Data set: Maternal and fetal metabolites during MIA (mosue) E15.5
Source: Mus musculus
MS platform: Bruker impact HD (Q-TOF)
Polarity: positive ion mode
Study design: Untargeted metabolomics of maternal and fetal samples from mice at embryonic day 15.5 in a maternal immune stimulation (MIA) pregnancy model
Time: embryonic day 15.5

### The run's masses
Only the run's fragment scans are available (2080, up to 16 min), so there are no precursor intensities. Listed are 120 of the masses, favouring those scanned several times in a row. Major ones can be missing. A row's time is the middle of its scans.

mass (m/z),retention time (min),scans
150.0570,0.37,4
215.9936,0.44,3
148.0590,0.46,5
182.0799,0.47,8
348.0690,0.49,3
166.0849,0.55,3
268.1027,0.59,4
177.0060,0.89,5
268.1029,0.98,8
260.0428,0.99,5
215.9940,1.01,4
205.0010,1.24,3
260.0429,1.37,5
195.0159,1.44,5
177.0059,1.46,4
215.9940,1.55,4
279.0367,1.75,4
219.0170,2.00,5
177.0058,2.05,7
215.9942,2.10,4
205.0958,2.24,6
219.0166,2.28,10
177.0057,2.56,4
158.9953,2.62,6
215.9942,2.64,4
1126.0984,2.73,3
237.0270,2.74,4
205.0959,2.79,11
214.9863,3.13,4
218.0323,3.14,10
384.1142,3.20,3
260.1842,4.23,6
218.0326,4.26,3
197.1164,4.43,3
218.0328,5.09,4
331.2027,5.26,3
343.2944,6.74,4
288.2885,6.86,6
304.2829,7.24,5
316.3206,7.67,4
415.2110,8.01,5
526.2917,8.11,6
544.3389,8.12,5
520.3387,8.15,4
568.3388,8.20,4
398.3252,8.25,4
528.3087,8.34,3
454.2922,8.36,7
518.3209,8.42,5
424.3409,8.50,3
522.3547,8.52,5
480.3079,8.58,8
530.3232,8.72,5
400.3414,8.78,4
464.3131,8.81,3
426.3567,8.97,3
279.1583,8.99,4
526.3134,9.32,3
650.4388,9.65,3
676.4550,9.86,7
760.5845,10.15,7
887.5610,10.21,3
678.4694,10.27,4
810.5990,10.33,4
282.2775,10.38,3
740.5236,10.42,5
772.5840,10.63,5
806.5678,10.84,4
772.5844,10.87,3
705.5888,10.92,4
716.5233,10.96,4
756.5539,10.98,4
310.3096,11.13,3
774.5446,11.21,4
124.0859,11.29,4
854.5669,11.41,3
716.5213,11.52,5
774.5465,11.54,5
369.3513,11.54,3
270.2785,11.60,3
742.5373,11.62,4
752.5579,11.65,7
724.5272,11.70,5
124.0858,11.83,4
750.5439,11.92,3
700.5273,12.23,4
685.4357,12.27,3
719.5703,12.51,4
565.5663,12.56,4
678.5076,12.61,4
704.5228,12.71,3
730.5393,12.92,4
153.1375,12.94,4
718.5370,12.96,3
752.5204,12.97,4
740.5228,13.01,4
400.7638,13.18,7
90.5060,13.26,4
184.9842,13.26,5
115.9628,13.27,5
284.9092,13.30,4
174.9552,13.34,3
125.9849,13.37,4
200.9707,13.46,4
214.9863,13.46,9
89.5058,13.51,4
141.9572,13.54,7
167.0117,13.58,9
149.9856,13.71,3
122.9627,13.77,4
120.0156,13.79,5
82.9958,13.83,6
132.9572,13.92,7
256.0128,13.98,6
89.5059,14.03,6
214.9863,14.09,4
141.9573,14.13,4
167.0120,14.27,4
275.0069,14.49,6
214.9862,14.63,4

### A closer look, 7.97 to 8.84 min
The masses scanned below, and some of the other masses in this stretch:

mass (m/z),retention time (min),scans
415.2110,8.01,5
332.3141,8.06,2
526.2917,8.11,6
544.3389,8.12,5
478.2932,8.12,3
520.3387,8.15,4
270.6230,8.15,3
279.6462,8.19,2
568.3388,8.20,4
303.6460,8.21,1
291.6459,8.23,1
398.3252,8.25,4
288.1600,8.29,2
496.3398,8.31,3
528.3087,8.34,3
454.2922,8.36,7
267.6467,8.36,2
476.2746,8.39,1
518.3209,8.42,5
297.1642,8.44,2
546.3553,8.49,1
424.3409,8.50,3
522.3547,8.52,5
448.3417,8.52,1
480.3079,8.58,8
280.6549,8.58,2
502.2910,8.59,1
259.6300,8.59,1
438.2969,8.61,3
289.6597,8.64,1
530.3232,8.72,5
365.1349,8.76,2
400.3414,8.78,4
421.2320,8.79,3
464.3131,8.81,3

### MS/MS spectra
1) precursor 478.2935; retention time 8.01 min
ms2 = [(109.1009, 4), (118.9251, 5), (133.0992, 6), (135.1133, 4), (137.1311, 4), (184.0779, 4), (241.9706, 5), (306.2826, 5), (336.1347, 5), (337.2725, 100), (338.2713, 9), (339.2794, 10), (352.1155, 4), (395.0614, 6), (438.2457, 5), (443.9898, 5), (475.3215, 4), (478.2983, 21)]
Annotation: [M+H]+ of LPE 18:2, C23H44NO7P (rule-based lipid annotation).
Peak formulas, by exact mass:
337.2725 C21H37O3+

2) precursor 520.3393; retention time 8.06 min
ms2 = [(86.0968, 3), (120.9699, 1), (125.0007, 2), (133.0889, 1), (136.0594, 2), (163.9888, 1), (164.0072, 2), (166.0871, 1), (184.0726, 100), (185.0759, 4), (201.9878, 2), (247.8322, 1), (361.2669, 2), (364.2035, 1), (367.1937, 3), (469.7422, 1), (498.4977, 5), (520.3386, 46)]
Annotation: Composition C26H51NO7P+; not identified further. This scan alone may not settle the call. Estimated probability 0.96.
Peak formulas, by exact mass:
520.3386 C26H51NO7P+ precursor
184.0726 C5H15NO4P+

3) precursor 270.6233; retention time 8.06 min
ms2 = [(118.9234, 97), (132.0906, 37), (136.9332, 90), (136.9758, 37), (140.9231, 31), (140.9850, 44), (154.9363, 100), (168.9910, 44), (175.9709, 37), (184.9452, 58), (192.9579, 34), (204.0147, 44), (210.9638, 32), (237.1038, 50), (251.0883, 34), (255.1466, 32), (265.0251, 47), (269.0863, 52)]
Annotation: Reads as inorganic or metal-containing ion. Estimated probability 0.65.

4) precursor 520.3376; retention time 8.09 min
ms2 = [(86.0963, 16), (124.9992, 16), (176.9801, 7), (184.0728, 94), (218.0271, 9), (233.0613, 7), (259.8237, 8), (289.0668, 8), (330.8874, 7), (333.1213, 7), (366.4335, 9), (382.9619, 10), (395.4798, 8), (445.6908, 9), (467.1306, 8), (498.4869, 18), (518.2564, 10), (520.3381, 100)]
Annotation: C26H51NO7P+; most likely C26H50NO7P as [M+H]+. No structure assigned. Estimated probability 0.71. Likely class: Glycerophospholipids.
Peak formulas, by exact mass:
520.3381 C26H51NO7P+ precursor
184.0728 C5H15NO4P+
124.9992 C2H6O4P+
86.0963 C5H12N+

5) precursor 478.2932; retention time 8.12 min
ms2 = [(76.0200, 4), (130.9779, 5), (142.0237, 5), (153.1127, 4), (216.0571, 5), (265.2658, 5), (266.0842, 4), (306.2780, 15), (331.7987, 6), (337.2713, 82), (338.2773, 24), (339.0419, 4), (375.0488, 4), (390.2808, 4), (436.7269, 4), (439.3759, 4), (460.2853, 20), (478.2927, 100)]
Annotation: LPE 18:2, C23H44NO7P, [M+H]+; lysophosphatidylethanolamine by its class-specific fragments. Double-bond position and branching are not determined.
Peak formulas, by exact mass:
478.2927 C23H45NO7P+ precursor
337.2713 C21H37O3+
306.2780 C20H36NO+

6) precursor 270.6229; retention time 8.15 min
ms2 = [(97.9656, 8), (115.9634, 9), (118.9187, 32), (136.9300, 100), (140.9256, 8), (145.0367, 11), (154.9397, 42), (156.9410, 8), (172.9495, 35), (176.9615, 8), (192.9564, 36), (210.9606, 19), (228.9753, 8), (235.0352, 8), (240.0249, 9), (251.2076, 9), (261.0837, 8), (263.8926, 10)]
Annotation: Reads as inorganic or metal-containing ion. Estimated probability 0.80.

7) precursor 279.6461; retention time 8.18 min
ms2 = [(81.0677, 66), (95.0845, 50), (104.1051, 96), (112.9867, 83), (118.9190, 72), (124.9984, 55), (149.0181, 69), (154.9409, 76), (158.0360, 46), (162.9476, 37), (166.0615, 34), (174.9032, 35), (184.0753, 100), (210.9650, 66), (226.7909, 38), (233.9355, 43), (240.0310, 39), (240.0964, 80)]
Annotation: Unknown.

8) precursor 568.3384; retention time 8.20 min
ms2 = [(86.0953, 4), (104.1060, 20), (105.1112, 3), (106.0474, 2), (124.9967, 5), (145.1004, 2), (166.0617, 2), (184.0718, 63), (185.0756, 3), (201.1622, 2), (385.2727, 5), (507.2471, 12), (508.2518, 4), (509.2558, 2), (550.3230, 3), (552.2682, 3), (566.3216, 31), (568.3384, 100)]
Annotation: Likely the lipid LPC 22:6 (C30H50NO7P, [M+H]+). Estimated probability 0.84.
Peak formulas, by exact mass:
568.3384 C30H51NO7P+ precursor
550.3230 C30H49NO6P+ (loss of H2O)
385.2727 C25H37O3+
184.0718 C5H15NO4P+
104.1060 C5H14NO+
86.0953 C5H12N+

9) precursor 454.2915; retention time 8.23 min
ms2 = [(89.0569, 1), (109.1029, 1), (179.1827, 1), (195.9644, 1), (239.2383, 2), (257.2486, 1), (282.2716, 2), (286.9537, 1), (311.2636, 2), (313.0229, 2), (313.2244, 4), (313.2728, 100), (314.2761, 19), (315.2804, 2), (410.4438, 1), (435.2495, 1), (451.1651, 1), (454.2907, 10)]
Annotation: Fragments are those of a lysophosphatidylethanolamine. Mass fits LPE 16:0, C21H44NO7P, as [M+H]+.
Peak formulas, by exact mass:
454.2907 C21H45NO7P+ precursor
313.2728 C19H37O3+

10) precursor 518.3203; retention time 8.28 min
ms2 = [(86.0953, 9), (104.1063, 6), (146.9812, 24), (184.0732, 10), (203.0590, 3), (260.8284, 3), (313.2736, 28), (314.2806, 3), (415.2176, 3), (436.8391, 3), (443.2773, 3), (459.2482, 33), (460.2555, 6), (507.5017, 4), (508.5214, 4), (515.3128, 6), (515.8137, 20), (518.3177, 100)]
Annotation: Likely the lipid LPC 16:0 (C24H50NO7P, [M+Na]+). Estimated probability 0.79.
Peak formulas, by exact mass:
518.3177 C24H50NNaO7P+ precursor
459.2482 C21H41NaO7P+ (loss of C3H9N)
415.2176 C19H37NaO6P+
313.2736 C19H37O3+
146.9812 C2H5NaO4P+
104.1063 C5H14NO+
86.0953 C5H12N+

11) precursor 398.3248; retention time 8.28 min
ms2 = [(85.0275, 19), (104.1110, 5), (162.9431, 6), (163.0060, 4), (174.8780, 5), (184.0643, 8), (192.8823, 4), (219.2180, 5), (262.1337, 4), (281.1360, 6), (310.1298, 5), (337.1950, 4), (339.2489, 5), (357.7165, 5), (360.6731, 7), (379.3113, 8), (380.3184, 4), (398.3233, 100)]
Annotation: Ion formula probably C23H44NO4+.

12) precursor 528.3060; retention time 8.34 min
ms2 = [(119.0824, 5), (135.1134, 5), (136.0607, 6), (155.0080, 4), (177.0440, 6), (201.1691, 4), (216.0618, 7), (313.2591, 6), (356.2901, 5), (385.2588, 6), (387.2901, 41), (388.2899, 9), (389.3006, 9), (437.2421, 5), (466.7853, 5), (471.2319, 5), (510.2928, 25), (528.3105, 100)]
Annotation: [M+H]+ of LPE 22:5, C27H46NO7P (rule-based lipid annotation). Double-bond position and branching are not determined.
Peak formulas, by exact mass:
528.3105 C27H47NO7P+ precursor
510.2928 C27H45NO6P+ (loss of H2O)
437.2421 C24H38O5P+ (loss of C3H9NO2)
389.3006 C25H41O3+
216.0618 C5H15NO6P+

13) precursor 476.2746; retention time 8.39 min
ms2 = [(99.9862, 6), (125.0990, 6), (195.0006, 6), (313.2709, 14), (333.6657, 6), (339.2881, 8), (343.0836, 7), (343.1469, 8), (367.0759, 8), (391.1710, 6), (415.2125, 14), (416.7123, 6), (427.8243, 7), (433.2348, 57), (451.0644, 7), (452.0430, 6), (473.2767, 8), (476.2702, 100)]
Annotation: Elutes with scan 9, and the two masses fit one molecule, C21H44NO7P, as [M+H]+ there and [M+Na]+ here. That would make the ion C21H44NNaO7P+.

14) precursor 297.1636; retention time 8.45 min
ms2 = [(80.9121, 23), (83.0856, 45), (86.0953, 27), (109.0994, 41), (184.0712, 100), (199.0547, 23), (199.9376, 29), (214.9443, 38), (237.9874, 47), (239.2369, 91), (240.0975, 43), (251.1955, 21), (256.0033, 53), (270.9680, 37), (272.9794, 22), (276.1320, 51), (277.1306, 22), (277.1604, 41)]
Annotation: Unknown.

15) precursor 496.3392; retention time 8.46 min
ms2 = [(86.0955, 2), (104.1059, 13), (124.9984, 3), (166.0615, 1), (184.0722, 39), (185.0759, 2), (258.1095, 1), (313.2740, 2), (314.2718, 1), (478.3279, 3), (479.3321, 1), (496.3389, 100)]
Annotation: Fragments are those of a lysophosphatidylcholine. Mass fits LPC 16:0, C24H50NO7P, as [M+H]+.
Peak formulas, by exact mass:
496.3389 C24H51NO7P+ precursor
478.3279 C24H49NO6P+ (loss of H2O)
184.0722 C5H15NO4P+
124.9984 C2H6O4P+
104.1059 C5H14NO+
86.0955 C5H12N+

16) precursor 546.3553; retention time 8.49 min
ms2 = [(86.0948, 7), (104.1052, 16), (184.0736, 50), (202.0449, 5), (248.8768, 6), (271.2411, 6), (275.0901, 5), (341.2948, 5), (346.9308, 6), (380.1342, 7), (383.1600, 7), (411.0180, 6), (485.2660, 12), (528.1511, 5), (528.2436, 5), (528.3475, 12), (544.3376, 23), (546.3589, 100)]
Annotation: lysophosphatidylcholine; LPC 20:3; C28H52NO7P; [M+H]+.
Peak formulas, by exact mass:
271.2411 C20H31+

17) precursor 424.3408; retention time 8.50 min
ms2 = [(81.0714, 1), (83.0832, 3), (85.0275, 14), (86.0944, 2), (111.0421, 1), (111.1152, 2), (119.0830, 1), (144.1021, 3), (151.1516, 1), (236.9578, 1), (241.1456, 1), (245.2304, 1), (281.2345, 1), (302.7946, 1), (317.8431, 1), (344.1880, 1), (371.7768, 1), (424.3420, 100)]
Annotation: Composition C25H46NO4+; not identified further. Estimated probability 0.99. Likely class: Fatty Acyls.
Peak formulas, by exact mass:
424.3420 C25H46NO4+ precursor
111.1152 C8H15+
85.0275 C4H5O2+

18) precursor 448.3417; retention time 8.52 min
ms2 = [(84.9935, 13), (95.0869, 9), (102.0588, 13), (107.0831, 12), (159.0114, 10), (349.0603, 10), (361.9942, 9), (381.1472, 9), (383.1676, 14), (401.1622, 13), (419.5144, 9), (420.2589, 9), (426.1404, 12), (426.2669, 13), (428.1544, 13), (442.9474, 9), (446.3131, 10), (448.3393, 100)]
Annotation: Ion formula probably C27H46NO4+. This scan alone may not settle the call.

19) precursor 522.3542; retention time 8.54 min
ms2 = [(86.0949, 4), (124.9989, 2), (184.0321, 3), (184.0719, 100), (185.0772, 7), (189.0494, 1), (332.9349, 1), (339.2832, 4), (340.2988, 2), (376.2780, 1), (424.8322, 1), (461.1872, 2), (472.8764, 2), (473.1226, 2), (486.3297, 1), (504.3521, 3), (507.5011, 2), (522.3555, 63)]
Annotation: Composition C26H53NO7P+; not identified further. Estimated probability 0.98. Likely class: Glycerophospholipids. This scan alone may not settle the call.
Peak formulas, by exact mass:
522.3555 C26H53NO7P+ precursor
184.0719 C5H15NO4P+
86.0949 C5H12N+

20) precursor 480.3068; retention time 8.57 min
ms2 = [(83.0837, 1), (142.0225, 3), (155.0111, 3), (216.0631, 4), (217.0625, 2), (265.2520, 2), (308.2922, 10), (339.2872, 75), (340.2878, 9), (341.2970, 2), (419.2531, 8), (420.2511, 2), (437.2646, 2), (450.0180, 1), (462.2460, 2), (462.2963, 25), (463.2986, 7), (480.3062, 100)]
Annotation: Level 3: LPE 18:1 | C23H46NO7P | [M+H]+. Double-bond position and branching are not determined.
Peak formulas, by exact mass:
480.3062 C23H47NO7P+ precursor
462.2963 C23H45NO6P+ (loss of H2O)
419.2531 C21H40O6P+ (loss of C2H7NO)
339.2872 C21H39O3+
308.2922 C20H38NO+

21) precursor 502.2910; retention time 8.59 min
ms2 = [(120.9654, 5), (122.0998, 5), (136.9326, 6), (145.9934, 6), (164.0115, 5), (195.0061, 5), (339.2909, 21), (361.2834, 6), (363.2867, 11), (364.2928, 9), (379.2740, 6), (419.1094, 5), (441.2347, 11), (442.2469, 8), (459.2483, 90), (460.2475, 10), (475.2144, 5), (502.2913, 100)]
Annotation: Elutes with scan 20, and the two masses fit one molecule, C23H46NO7P, as [M+H]+ there and [M+Na]+ here. Going by this scan only: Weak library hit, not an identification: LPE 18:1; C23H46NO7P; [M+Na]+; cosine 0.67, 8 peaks.

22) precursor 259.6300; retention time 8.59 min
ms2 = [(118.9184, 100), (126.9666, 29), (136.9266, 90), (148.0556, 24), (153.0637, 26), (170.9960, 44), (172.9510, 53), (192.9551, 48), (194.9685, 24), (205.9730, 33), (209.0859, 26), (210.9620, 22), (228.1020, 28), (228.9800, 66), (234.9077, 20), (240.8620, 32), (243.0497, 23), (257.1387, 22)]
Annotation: Reads as inorganic or metal-containing ion. Estimated probability 0.65.

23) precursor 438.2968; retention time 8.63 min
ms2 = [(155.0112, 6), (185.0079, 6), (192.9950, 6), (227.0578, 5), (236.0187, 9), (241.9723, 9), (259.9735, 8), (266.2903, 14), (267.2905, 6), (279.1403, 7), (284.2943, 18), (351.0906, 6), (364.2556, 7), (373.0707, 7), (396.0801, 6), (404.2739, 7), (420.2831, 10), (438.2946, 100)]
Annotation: Composition C21H45NO6P+; not identified further. This scan alone may not settle the call.

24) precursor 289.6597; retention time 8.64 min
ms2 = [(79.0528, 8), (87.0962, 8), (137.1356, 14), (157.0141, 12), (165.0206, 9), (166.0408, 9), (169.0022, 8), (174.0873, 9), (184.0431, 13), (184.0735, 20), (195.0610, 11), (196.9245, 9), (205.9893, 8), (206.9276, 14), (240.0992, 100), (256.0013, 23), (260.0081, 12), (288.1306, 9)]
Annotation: No confident match or formula.

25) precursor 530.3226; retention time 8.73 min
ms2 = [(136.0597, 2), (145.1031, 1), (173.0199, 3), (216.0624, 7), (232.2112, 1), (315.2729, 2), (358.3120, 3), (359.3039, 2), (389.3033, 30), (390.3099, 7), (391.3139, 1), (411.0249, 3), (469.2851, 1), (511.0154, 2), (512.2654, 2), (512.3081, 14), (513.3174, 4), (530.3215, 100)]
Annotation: LPE 22:4, C27H48NO7P, [M+H]+; lysophosphatidylethanolamine by its class-specific fragments. Double-bond position and branching are not determined.
Peak formulas, by exact mass:
530.3215 C27H49NO7P+ precursor
513.3174 C27H48NO6P+•
512.3081 C27H47NO6P+ (loss of H2O)
390.3099 C21H45NO3P+
389.3033 C25H41O3+
216.0624 C5H15NO6P+
173.0199 C3H10O6P+
136.0597 C4H10NO4+

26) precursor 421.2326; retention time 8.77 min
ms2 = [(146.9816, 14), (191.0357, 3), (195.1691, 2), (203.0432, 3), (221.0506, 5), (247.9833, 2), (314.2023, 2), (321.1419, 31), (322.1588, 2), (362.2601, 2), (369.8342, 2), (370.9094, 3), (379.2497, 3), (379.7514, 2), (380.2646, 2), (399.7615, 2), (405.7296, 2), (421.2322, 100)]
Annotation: [M+Na]+ of C18H39O7P; best candidate, uncertain: Tri(butoxyethyl)phosphate, CCCCOCCOP(=O)(OCCOCCCC)OCCOCCCC. Estimated probability 0.56. Likely class: Organic phosphoric acids and derivatives.
Peak formulas, by exact mass:
421.2322 C18H39NaO7P+ precursor
321.1419 C12H27NaO6P+
203.0432 C6H13NaO4P+
146.9816 C2H5NaO4P+
Ranked candidates for C18H39O7P [M+Na]+:
Tri(butoxyethyl)phosphate, CCCCOCCOP(=O)(OCCOCCCC)OCCOCCCC: 64%
something else: 36%

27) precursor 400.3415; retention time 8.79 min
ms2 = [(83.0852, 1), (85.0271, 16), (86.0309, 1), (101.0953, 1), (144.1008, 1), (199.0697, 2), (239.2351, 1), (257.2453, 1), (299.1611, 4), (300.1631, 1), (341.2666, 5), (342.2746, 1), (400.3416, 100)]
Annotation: Fragments are those of a acylcarnitine. Mass fits CAR 16:0, C23H45NO4, as [M+H]+.
Peak formulas, by exact mass:
400.3416 C23H46NO4+ precursor
341.2666 C20H37O4+ (loss of C3H9N)
239.2351 C16H31O+
144.1008 C7H14NO2+
101.0953 C6H13O+
85.0271 C4H5O2+
83.0852 C6H11+

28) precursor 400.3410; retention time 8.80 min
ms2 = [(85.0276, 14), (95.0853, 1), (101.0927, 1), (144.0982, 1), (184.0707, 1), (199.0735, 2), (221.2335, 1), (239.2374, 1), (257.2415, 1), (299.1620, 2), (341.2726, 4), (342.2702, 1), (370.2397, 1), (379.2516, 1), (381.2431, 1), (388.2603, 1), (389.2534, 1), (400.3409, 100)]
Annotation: Composition C23H46NO4+; not identified further. Estimated probability 0.98. Likely class: Fatty Acyls. This scan alone may not settle the call.
Peak formulas, by exact mass:
400.3409 C23H46NO4+ precursor
85.0276 C4H5O2+

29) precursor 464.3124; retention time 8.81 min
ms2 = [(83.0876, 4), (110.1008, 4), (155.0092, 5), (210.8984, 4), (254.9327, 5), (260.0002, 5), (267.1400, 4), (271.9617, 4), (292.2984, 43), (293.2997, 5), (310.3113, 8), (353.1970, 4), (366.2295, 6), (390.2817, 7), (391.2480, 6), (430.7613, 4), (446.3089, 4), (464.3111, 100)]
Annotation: C23H47NO6P+; most likely C23H46NO6P as [M+H]+. No structure assigned. Estimated probability 0.74. Likely class: Glycerophospholipids.
Peak formulas, by exact mass:
464.3111 C23H47NO6P+ precursor
366.2295 C21H35O3P+•
292.2984 C20H38N+
155.0092 C3H8O5P+

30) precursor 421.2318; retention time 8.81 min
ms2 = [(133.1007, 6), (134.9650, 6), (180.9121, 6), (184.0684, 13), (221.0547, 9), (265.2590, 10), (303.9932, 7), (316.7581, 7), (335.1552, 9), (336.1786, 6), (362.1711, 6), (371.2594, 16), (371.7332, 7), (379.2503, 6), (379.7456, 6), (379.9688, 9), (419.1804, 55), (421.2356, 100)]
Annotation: Unassigned.

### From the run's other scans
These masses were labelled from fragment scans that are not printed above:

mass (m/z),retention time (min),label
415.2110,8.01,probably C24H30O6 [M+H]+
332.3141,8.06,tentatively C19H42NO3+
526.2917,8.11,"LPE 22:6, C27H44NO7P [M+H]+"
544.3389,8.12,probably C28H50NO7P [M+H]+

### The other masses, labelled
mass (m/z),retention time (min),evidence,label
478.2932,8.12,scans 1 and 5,"LPE 18:2, C23H44NO7P [M+H]+"
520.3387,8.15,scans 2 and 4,probably C26H50NO7P [M+H]+
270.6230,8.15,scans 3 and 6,probably an inorganic or metal-containing ion
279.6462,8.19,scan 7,unassigned
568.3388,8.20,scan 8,"likely LPC 22:6, C30H50NO7P [M+H]+"
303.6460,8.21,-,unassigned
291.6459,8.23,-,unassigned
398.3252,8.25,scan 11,tentatively C23H44NO4+
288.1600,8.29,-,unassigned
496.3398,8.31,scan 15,"LPC 16:0, C24H50NO7P [M+H]+"
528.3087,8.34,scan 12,"LPE 22:5, C27H46NO7P [M+H]+"
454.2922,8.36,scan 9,"LPE 16:0, C21H44NO7P [M+H]+"
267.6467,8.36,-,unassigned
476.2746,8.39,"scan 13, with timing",probably [M+Na]+ of the molecule that gives 454.2922 (LPE 16:0)
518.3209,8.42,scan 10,"likely LPC 16:0, C24H50NO7P [M+Na]+"
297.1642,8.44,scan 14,unassigned
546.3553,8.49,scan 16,"LPC 20:3, C28H52NO7P [M+H]+"
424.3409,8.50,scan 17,C25H46NO4+
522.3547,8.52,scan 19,probably C26H53NO7P+
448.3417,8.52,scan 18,tentatively C27H46NO4+
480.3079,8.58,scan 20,"LPE 18:1, C23H46NO7P [M+H]+"
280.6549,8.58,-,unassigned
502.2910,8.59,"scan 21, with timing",probably [M+Na]+ of the molecule that gives 480.3079 (LPE 18:1)
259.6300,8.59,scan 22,probably an inorganic or metal-containing ion
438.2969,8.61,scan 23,probably C21H45NO6P+
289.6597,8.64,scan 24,unassigned
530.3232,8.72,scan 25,"LPE 22:4, C27H48NO7P [M+H]+"
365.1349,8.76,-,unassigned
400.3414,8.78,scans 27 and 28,"CAR 16:0, C23H45NO4 [M+H]+"
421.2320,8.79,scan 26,"tentatively Tri(butoxyethyl)phosphate, C18H39O7P [M+Na]+, usually a lab contaminant"
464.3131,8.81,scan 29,probably C23H46NO6P [M+H]+

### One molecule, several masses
- At 8.36 min, 2 masses probably come from one molecule, LPE 16:0 (C21H44NO7P): 454.2922 [M+H]+ and 476.2746 [M+Na]+.
- At 8.58 min, 2 masses probably come from one molecule, LPE 18:1 (C23H46NO7P): 480.3079 [M+H]+ and 502.2910 [M+Na]+.